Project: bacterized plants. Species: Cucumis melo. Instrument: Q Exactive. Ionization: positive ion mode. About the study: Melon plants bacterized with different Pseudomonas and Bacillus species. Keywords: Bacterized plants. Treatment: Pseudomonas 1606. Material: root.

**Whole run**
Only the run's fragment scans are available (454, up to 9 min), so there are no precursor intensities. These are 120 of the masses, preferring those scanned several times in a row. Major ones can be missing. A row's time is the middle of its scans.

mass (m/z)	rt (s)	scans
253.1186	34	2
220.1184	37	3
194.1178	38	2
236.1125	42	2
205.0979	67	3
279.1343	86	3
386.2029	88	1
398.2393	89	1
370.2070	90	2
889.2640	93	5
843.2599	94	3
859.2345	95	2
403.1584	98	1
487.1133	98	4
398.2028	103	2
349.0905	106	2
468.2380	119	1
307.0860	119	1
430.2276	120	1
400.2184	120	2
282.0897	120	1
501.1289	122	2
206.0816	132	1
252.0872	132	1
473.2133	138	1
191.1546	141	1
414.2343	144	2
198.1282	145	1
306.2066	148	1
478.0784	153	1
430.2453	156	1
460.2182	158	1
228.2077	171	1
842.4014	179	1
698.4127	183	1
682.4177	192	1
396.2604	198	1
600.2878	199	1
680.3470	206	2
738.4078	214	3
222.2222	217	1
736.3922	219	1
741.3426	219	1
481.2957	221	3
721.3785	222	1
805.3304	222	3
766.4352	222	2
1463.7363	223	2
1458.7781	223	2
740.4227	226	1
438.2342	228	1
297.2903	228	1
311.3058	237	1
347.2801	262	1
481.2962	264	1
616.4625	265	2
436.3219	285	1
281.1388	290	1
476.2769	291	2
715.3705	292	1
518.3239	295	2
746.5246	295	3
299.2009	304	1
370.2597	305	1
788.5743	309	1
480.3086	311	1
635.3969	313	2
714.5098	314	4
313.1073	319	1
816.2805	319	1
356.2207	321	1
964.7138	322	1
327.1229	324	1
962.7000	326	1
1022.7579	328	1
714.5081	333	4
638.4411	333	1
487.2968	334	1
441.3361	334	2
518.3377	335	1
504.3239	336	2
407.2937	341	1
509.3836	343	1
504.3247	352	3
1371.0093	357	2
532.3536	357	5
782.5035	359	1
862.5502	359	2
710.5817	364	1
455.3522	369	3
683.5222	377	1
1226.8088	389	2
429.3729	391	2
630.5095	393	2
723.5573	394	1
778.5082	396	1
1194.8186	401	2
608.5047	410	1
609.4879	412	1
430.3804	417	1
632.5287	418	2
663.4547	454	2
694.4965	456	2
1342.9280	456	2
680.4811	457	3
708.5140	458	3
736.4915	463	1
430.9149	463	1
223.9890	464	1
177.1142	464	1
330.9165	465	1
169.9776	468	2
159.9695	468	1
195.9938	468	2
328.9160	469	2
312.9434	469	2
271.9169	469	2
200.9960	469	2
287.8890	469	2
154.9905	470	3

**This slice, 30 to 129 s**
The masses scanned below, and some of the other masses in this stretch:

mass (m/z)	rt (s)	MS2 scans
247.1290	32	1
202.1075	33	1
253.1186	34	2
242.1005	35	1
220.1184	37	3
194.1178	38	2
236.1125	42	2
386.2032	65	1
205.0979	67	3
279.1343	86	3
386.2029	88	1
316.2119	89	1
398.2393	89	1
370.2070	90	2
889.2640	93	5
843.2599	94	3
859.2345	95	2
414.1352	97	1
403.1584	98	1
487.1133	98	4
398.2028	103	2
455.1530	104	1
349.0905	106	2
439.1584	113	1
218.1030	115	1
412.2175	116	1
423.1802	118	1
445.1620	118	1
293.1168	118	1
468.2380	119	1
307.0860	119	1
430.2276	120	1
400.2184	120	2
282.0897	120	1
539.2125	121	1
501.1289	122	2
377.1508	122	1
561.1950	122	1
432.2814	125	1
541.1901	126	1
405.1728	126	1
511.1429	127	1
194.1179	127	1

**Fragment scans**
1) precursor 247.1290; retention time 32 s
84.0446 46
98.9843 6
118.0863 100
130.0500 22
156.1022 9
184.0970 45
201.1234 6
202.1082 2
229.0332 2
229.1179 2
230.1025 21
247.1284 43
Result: [M+H]+ of C10H18N2O5, probably gamma-glutamylvaline, CC(C)C(NC(=O)CCC(N)C(=O)O)C(=O)O. Likely class: Carboxylic acids and derivatives.
Assigned peaks: 84.0446 = C4H6NO+ loss of C6H13NO4 | 118.0863 = C5H12NO2+ (*NC(C(=O)O)C(C)C) | 130.0500 = C5H8NO3+ (*C(=O)CCC(N)C(=O)O) | 156.1022 = C8H14NO2+ loss of C2H5NO3 | 184.0970 = C9H14NO3+ loss of CH5NO2 | 201.1234 = C9H17N2O3+ loss of CH2O2 | 230.1025 = C10H16NO5+ loss of NH3 | 247.1284 = C10H19N2O5+ precursor
Chance of each structure for C10H18N2O5 [M+H]+: gamma-glutamylvaline, CC(C)C(NC(=O)CCC(N)C(=O)O)C(=O)O, p=0.72 | 2-amino-5-[[(1S)-1-carboxybutyl]amino]-5-oxopentanoic acid, CCCC(NC(=O)CCC(N)C(=O)O)C(=O)O, p=0.08 | something else, p=0.20

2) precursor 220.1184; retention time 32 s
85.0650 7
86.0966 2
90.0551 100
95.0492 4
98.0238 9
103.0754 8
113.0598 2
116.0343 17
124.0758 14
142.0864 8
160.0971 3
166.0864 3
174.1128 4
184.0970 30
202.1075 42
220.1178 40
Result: Level 2: pantothenic acid | C9H17NO5 | [M+H]+ | CC(C)(CO)C(O)C(=O)NCCC(=O)O.
Assigned peaks: 85.0650 = C5H9O+ loss of C4H9NO4 | 86.0966 = C5H12N+ loss of C4H6O5 | 90.0551 = C3H8NO2+ loss of C6H10O3 | 95.0492 = C6H7O+ | 98.0238 = C4H4NO2+ | 103.0754 = C5H11O2+ (*C(O)C(C)(C)CO) | 113.0598 = C6H9O2+ loss of C3H9NO3 | 116.0343 = C4H6NO3+ (*C(=O)NCCC(=O)O) | 124.0758 = C7H10NO+ | 142.0864 = C7H12NO2+ loss of C2H6O3 | 160.0971 = C7H14NO3+ (*CNC(=O)C(O)C(C)(C)CO) | 166.0864 = C9H12NO2+ loss of 3 H2O | 174.1128 = C8H16NO3+ loss of CH2O2 | 184.0970 = C9H14NO3+ loss of 2 H2O | 202.1075 = C9H16NO4+ loss of H2O | 220.1178 = C9H18NO5+ precursor

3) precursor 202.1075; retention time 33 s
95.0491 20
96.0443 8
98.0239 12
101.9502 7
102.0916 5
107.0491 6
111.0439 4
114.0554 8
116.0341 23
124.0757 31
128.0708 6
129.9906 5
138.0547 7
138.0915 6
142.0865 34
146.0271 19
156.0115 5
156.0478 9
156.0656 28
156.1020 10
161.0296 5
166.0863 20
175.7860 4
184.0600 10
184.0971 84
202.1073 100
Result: Comes out with scan 2, and together they fit one molecule, C9H17NO5, as [M+H]+ there and [M+H-H2O]+ here. The ion is then C9H16NO4+.
Assigned peaks: 95.0491 = C6H7O+ loss of C3H9NO3 | 96.0443 = C5H6NO+ loss of C4H10O3 | 98.0239 = C4H4NO2+ loss of C5H12O2 | 102.0916 = C5H12NO+ loss of C4H4O3 | 107.0491 = C7H7O+ | 111.0439 = C6H7O2+ loss of C3H9NO2 | 114.0554 = C5H8NO2+ loss of C4H8O2 | 116.0341 = C4H6NO3+ loss of C5H10O | 124.0757 = C7H10NO+ loss of C2H6O3 | 128.0708 = C6H10NO2+ loss of C3H6O2 | 138.0547 = C7H8NO2+ | 138.0915 = C8H12NO+ loss of CH2O2 + H2O | 142.0865 = C7H12NO2+ loss of C2H4O2 | 156.0656 = C7H10NO3+ loss of C2H6O | 156.1020 = C8H14NO2+ loss of CH2O2 | 166.0863 = C9H12NO2+ loss of 2 H2O | 184.0971 = C9H14NO3+ loss of H2O | 202.1073 = C9H16NO4+ precursor

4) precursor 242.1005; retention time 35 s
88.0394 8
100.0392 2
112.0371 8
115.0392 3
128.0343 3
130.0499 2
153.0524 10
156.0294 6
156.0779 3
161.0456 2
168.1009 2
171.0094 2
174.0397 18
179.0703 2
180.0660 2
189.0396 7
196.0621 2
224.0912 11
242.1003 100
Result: Elutes with scan 2, and together they fit one molecule, C9H17NO5, as [M+H]+ there and [M+Na]+ here. That would make the ion C9H17NNaO5+.

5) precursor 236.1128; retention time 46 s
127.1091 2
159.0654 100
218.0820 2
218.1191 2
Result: Tentatively triacetin, CC(=O)OCC(COC(C)=O)OC(C)=O (C9H14O6, [M+NH4]+).
Assigned peaks: 159.0654 = C7H11O4+ loss of C2H7NO2
Chance of each structure for C9H14O6 [M+NH4]+: triacetin, CC(=O)OCC(COC(C)=O)OC(C)=O, p=0.55 | 1,1-diacetyloxypropan-2-yl acetate, CC(=O)OC(C)C(OC(C)=O)OC(C)=O, p=0.04 | something else, p=0.41

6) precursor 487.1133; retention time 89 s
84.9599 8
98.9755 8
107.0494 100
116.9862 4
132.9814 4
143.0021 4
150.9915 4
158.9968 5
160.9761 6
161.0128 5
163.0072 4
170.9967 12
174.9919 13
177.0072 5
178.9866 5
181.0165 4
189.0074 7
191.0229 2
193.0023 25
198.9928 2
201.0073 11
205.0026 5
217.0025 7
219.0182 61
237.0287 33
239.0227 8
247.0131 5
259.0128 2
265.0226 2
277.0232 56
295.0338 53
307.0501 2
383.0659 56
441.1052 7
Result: Formula candidates: C18H23N4O10S+ 0.32. Fragments with one fitting formula: 107.0494 C7H7O+.

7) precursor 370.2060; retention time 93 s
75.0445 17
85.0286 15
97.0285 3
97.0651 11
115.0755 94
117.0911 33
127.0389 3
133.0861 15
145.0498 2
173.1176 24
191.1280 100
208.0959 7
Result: Likely formula C15H28O9 ([M+NH4]+, ion C15H32NO9+).
Assigned peaks: 75.0445 = C3H7O2+ | 85.0286 = C4H5O2+ | 97.0651 = C6H9O+ | 115.0755 = C6H11O2+ | 117.0911 = C6H13O2+ | 133.0861 = C6H13O3+ | 173.1176 = C9H17O3+ loss of C6H15NO6 | 191.1280 = C9H19O4+ loss of C6H13NO5

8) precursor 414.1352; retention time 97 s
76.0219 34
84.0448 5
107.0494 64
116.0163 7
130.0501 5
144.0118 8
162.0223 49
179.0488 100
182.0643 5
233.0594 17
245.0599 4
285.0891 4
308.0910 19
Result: [M+H]+ of C17H23N3O7S; a weak lead is S-(4-Hydroxybenzyl)glutathione, NC(CCC(=O)NC(CSCc1ccc(O)cc1)C(=O)NCC(=O)O)C(=O)O or something close to it.
Assigned peaks: 76.0219 = C2H6NS+ | 84.0448 = C4H6NO+ | 107.0494 = C7H7O+ | 116.0163 = C4H6NOS+ | 130.0501 = C5H8NO3+ | 144.0118 = C5H6NO2S+ | 162.0223 = C5H8NO3S+ | 182.0643 = C9H12NOS+ | 245.0599 = C9H13N2O4S+ loss of C8H11NO3 | 308.0910 = C10H18N3O6S+ loss of C7H6O
Chance of each structure for C17H23N3O7S [M+H]+: S-(4-Hydroxybenzyl)glutathione, NC(CCC(=O)NC(CSCc1ccc(O)cc1)C(=O)NCC(=O)O)C(=O)O, p=0.17 | NC(CCC(=O)NC(CSCc1ccccc1O)C(=O)NCC(=O)O)C(=O)O, p=0.03 | something else, p=0.80

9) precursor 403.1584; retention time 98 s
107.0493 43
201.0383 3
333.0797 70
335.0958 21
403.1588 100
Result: Best ion formula, uncertain: C16H28NaO10+. This scan alone may not settle the call.
Assigned peaks: 107.0493 = C7H7O+ | 201.0383 = C6H10NaO6+ | 333.0797 = C11H18NaO10+ loss of C5H10 | 335.0958 = C11H20NaO10+ loss of C5H8 | 403.1588 = C16H28NaO10+ precursor

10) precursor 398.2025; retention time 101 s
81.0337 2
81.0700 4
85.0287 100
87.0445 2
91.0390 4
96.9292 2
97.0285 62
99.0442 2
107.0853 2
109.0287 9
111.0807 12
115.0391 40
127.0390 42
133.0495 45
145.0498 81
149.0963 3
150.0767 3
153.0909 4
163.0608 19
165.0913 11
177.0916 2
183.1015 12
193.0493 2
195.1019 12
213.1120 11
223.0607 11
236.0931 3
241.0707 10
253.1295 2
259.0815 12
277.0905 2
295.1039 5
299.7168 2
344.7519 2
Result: [M+NH4]+ of C16H28O10; a weak lead is C=C(C)CCOC1OC(COC2OCC(O)C(O)C2O)C(O)C(O)C1O or something close to it. Likely class: Fatty Acyls.
Assigned peaks: 85.0287 = C4H5O2+ | 97.0285 = C5H5O2+ | 109.0287 = C6H5O2+ | 111.0807 = C7H11O+ | 115.0391 = C5H7O3+ | 127.0390 = C6H7O3+ | 133.0495 = C5H9O4+ | 145.0498 = C6H9O4+ | 153.0909 = C9H13O2+ | 163.0608 = C6H11O5+ | 165.0913 = C10H13O2+ | 183.1015 = C10H15O3+ | 195.1019 = C11H15O3+ | 213.1120 = C11H17O4+ | 295.1039 = C11H19O9+ loss of C5H13NO
Chance of each structure for C16H28O10 [M+NH4]+: C=C(C)CCOC1OC(COC2OCC(O)C(O)C2O)C(O)C(O)C1O, p=0.08 | C=C(C)CCOC1OC(COC2OC(CO)C(O)C2O)C(O)C(O)C1O, p=0.05 | CCC=CCOC1OC(COC2OCC(O)C(O)C2O)C(O)C(O)C1O, p=0.05 | something else, p=0.82

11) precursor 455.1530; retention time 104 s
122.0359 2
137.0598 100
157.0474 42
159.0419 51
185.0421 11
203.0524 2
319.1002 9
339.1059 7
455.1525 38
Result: Likely formula C19H28O11 ([M+Na]+, ion C19H28NaO11+).
Assigned peaks: 137.0598 = C8H9O2+ | 157.0474 = C5H10NaO4+ | 159.0419 = C8H8NaO2+ | 185.0421 = C6H10NaO5+ | 319.1002 = C11H20NaO9+ loss of C8H8O2 | 339.1059 = C14H20NaO8+ loss of C5H8O3 | 455.1525 = C19H28NaO11+ precursor

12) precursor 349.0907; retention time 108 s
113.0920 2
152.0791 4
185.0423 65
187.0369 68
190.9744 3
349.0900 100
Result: [M+Na]+ of C15H18O8; a weak lead is O=C(O)C=Cc1ccc(OC2OC(CO)C(O)C(O)C2O)cc1 or something close to it.
Assigned peaks: 185.0423 = C6H10NaO5+ loss of C9H8O3 | 187.0369 = C9H8NaO3+ loss of C6H10O5 | 349.0900 = C15H18NaO8+ precursor
Chance of each structure for C15H18O8 [M+Na]+: O=C(O)C=Cc1ccc(OC2OC(CO)C(O)C(O)C2O)cc1, p=0.26 | Coumaroyl Hexoside, O=C(C=Cc1ccc(O)cc1)OC1OC(CO)C(O)C(O)C1O, p=0.10 | O=C(O)C=Cc1ccccc1OC1OC(CO)C(O)C(O)C1O, p=0.06 | O=C(C=Cc1ccccc1O)OC1OC(CO)C(O)C(O)C1O, p=0.04 | something else, p=0.54

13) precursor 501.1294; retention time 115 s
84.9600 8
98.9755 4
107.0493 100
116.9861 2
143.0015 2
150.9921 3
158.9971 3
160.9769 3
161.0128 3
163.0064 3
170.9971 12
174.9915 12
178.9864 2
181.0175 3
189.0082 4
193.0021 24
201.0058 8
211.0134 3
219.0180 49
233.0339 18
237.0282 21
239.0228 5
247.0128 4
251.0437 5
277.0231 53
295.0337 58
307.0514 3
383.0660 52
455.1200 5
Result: Reads as metal adduct ion.

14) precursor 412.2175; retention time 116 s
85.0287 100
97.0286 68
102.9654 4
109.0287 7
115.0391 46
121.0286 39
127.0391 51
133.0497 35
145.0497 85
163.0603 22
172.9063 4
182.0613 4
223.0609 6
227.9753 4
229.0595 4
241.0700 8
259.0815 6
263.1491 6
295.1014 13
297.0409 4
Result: Likely 3-Hexenylvicianoside, CCC=CCCOC1OC(COC2OCC(O)C(O)C2O)C(O)C(O)C1O or a close isomer (C17H30O10, [M+NH4]+). Likely class: Fatty Acyls.
Assigned peaks: 85.0287 = C4H5O2+ | 97.0286 = C5H5O2+ | 109.0287 = C6H5O2+ | 115.0391 = C5H7O3+ | 121.0286 = C7H5O2+ | 127.0391 = C6H7O3+ | 133.0497 = C5H9O4+ | 145.0497 = C6H9O4+ | 163.0603 = C6H11O5+ | 223.0609 = C11H11O5+ | 263.1491 = C12H23O6+ loss of C5H11NO4 | 295.1014 = C11H19O9+ loss of C6H15NO
Chance of each structure for C17H30O10 [M+NH4]+: 3-Hexenylvicianoside, CCC=CCCOC1OC(COC2OCC(O)C(O)C2O)C(O)C(O)C1O, p=0.39 | CCC=CCCOC1OC(COC2OC(CO)C(O)C2O)C(O)C(O)C1O, p=0.09 | CCC=CCCOC1OC(COC2OCC(O)(CO)C2O)C(O)C(O)C1O, p=0.04 | something else, p=0.48

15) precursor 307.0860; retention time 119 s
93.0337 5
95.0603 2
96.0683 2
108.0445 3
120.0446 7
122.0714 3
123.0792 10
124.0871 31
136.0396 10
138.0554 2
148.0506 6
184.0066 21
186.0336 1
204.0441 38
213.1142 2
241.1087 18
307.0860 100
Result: [M+H]+ of C13H14N4O3S, probably Cc1cc(C)nc(NS(=O)(=O)c2ccc(NC=O)cc2)n1.
Assigned peaks: 93.0337 = C6H5O+ | 95.0603 = C5H7N2+ | 108.0445 = C6H6NO+ loss of C7H9N3O2S | 120.0446 = C7H6NO+ (*c1ccc(NC=O)cc1) | 122.0714 = C6H8N3+ (*Nc1nc(C)cc(C)n1) | 123.0792 = C6H9N3+• | 124.0871 = C6H10N3+ (*Nc1nc(C)cc(C)n1) | 136.0396 = C7H6NO2+ loss of C6H9N3OS | 138.0554 = C7H8NO2+ loss of C6H7N3OS | 148.0506 = C7H6N3O+ loss of C6H9NO2S | 184.0066 = C7H6NO3S+ (*S(=O)(=O)c1ccc(NC=O)cc1) | 204.0441 = C6H10N3O3S+ loss of C7H5N | 213.1142 = C12H13N4+ loss of CH2O3S | 241.1087 = C13H13N4O+ loss of H2O2S | 307.0860 = C13H15N4O3S+ precursor
Chance of each structure for C13H14N4O3S [M+H]+: Cc1cc(C)nc(NS(=O)(=O)c2ccc(NC=O)cc2)n1, p=0.73 | something else, p=0.27

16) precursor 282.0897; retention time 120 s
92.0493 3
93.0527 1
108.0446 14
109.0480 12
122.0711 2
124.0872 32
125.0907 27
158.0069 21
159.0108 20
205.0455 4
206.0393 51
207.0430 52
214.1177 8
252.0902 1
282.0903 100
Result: Fragments with one fitting formula: 108.0446 C6H6NO+, 92.0493 C6H6N+.

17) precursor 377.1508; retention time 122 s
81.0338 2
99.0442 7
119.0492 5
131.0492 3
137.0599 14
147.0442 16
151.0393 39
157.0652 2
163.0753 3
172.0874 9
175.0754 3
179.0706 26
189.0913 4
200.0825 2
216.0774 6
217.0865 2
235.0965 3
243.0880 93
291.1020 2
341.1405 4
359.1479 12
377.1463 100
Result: Formula candidates: C22H21N2O4+ 0.55. Top candidate: [M+H]+ of C22H20N2O4. Under C22H21N2O4+: assigned ions: 189.0913 C12H13O2+, 179.0706 C10H11O3+, 151.0393 C8H7O3+, 147.0442 C9H7O2+, 137.0599 C8H9O2+, 119.0492 C8H7O+, 99.0442 C5H7O2+.

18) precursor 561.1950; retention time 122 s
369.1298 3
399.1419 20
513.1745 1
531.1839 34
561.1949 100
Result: The ion is C26H34NaO12+. This scan alone may not settle the call.
Assigned peaks: 369.1298 = C19H22NaO6+ loss of C7H12O6 | 399.1419 = C20H24NaO7+ loss of C6H10O5 | 531.1839 = C25H32NaO11+ loss of CH2O | 561.1949 = C26H34NaO12+ precursor
Chance of each structure for C26H34O12 [M+Na]+: Diosbulbinoside F, COC(=O)C1CC(O)CC2C1=C(OC1OC(CO)C(O)C(O)C1O)CC1C(=O)OC(c3ccoc3)CC12C, p=0.11 | something else, p=0.89

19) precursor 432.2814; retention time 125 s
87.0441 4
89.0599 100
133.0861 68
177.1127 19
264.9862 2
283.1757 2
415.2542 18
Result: [M+NH4]+ of C18H38O10, probably Nonaethylene glycol, OCCOCCOCCOCCOCCOCCOCCOCCOCCO.
Assigned peaks: 87.0441 = C4H7O2+ | 89.0599 = C4H9O2+ (*CCOCCO) | 133.0861 = C6H13O3+ (*CCOCCOCCO) | 177.1127 = C8H17O4+ (*CCOCCOCCOCCO) | 415.2542 = C18H39O10+ loss of NH3
Chance of each structure for C18H38O10 [M+NH4]+: Nonaethylene glycol, OCCOCCOCCOCCOCCOCCOCCOCCOCCO, p=0.88 | something else, p=0.12

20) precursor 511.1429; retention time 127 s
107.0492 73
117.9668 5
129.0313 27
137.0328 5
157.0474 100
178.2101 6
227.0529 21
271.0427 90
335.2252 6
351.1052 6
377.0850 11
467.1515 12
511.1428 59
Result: Likely formula C21H28O13 ([M+Na]+, ion C21H28NaO13+). Likely class: Organooxygen compounds.
Assigned peaks: 107.0492 = C7H7O+ | 129.0313 = C7H6NaO+ | 157.0474 = C5H10NaO4+ | 227.0529 = C8H12NaO6+ | 271.0427 = C9H12NaO8+ | 351.1052 = C15H20NaO8+ loss of C6H8O5 | 377.0850 = C16H18NaO9+ loss of C5H10O4 | 467.1515 = C20H28NaO11+ loss of CO2 | 511.1428 = C21H28NaO13+ precursor

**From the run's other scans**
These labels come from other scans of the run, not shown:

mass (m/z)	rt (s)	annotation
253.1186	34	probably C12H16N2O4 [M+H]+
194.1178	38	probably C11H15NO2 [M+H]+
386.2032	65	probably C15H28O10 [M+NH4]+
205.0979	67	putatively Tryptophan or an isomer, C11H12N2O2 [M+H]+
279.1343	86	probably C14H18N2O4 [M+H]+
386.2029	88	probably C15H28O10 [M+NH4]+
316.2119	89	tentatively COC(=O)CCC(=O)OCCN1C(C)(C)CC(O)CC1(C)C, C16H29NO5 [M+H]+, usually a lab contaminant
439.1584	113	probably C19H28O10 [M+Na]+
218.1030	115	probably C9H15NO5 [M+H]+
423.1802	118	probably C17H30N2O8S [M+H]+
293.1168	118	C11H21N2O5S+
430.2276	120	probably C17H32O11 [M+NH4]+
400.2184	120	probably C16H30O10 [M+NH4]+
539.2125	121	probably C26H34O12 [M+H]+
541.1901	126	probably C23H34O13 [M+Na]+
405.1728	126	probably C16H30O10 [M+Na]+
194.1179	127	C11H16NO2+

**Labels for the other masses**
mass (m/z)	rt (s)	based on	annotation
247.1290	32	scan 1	likely gamma-glutamylvaline, C10H18N2O5 [M+H]+
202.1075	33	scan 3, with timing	probably [M+H-H2O]+ of the molecule that gives 220.1184 (putatively pantothenic acid)
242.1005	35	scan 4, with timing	probably [M+Na]+ of the molecule that gives 220.1184 (putatively pantothenic acid)
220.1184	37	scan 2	putatively pantothenic acid, C9H17NO5 [M+H]+
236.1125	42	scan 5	tentatively triacetin, C9H14O6 [M+NH4]+
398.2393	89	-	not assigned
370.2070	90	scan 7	probably C15H28O9 [M+NH4]+
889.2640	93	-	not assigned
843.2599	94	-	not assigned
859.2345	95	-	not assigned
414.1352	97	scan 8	tentatively S-(4-Hydroxybenzyl)glutathione or an isomer, C17H23N3O7S [M+H]+
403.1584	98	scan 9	tentatively C16H28NaO10+
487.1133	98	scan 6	not assigned
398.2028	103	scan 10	tentatively C=C(C)CCOC1OC(COC2OCC(O)C(O)C2O)C(O)C(O)C1O or an isomer, C16H28O10 [M+NH4]+
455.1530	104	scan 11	probably C19H28O11 [M+Na]+
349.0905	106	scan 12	tentatively O=C(O)C=Cc1ccc(OC2OC(CO)C(O)C(O)C2O)cc1 or an isomer, C15H18O8 [M+Na]+
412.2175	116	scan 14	likely 3-Hexenylvicianoside or an isomer, C17H30O10 [M+NH4]+
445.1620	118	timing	probably [M+Na]+ of the molecule that gives 423.1802 (C17H30N2O8S)
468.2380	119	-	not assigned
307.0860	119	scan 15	likely Cc1cc(C)nc(NS(=O)(=O)c2ccc(NC=O)cc2)n1, C13H14N4O3S [M+H]+
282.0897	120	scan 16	not assigned
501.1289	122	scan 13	probably a metal adduct ion
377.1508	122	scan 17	not assigned
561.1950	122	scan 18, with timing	probably [M+Na]+ of the molecule that gives 539.2125 (C26H34O12)
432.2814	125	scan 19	likely Nonaethylene glycol, C18H38O10 [M+NH4]+, usually a lab contaminant
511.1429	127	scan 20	probably C21H28O13 [M+Na]+

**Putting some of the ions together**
- At 37 s, 3 masses probably come from one molecule, putatively pantothenic acid (C9H17NO5): 220.1184 [M+H]+, 242.1005 [M+Na]+ and 202.1075 [M+H-H2O]+.
- At 118 s, 2 masses probably come from one molecule, C17H30N2O8S: 423.1802 [M+H]+ and 445.1620 [M+Na]+.
- At 121 s, 2 masses probably come from one molecule, C26H34O12: 539.2125 [M+H]+ and 561.1950 [M+Na]+.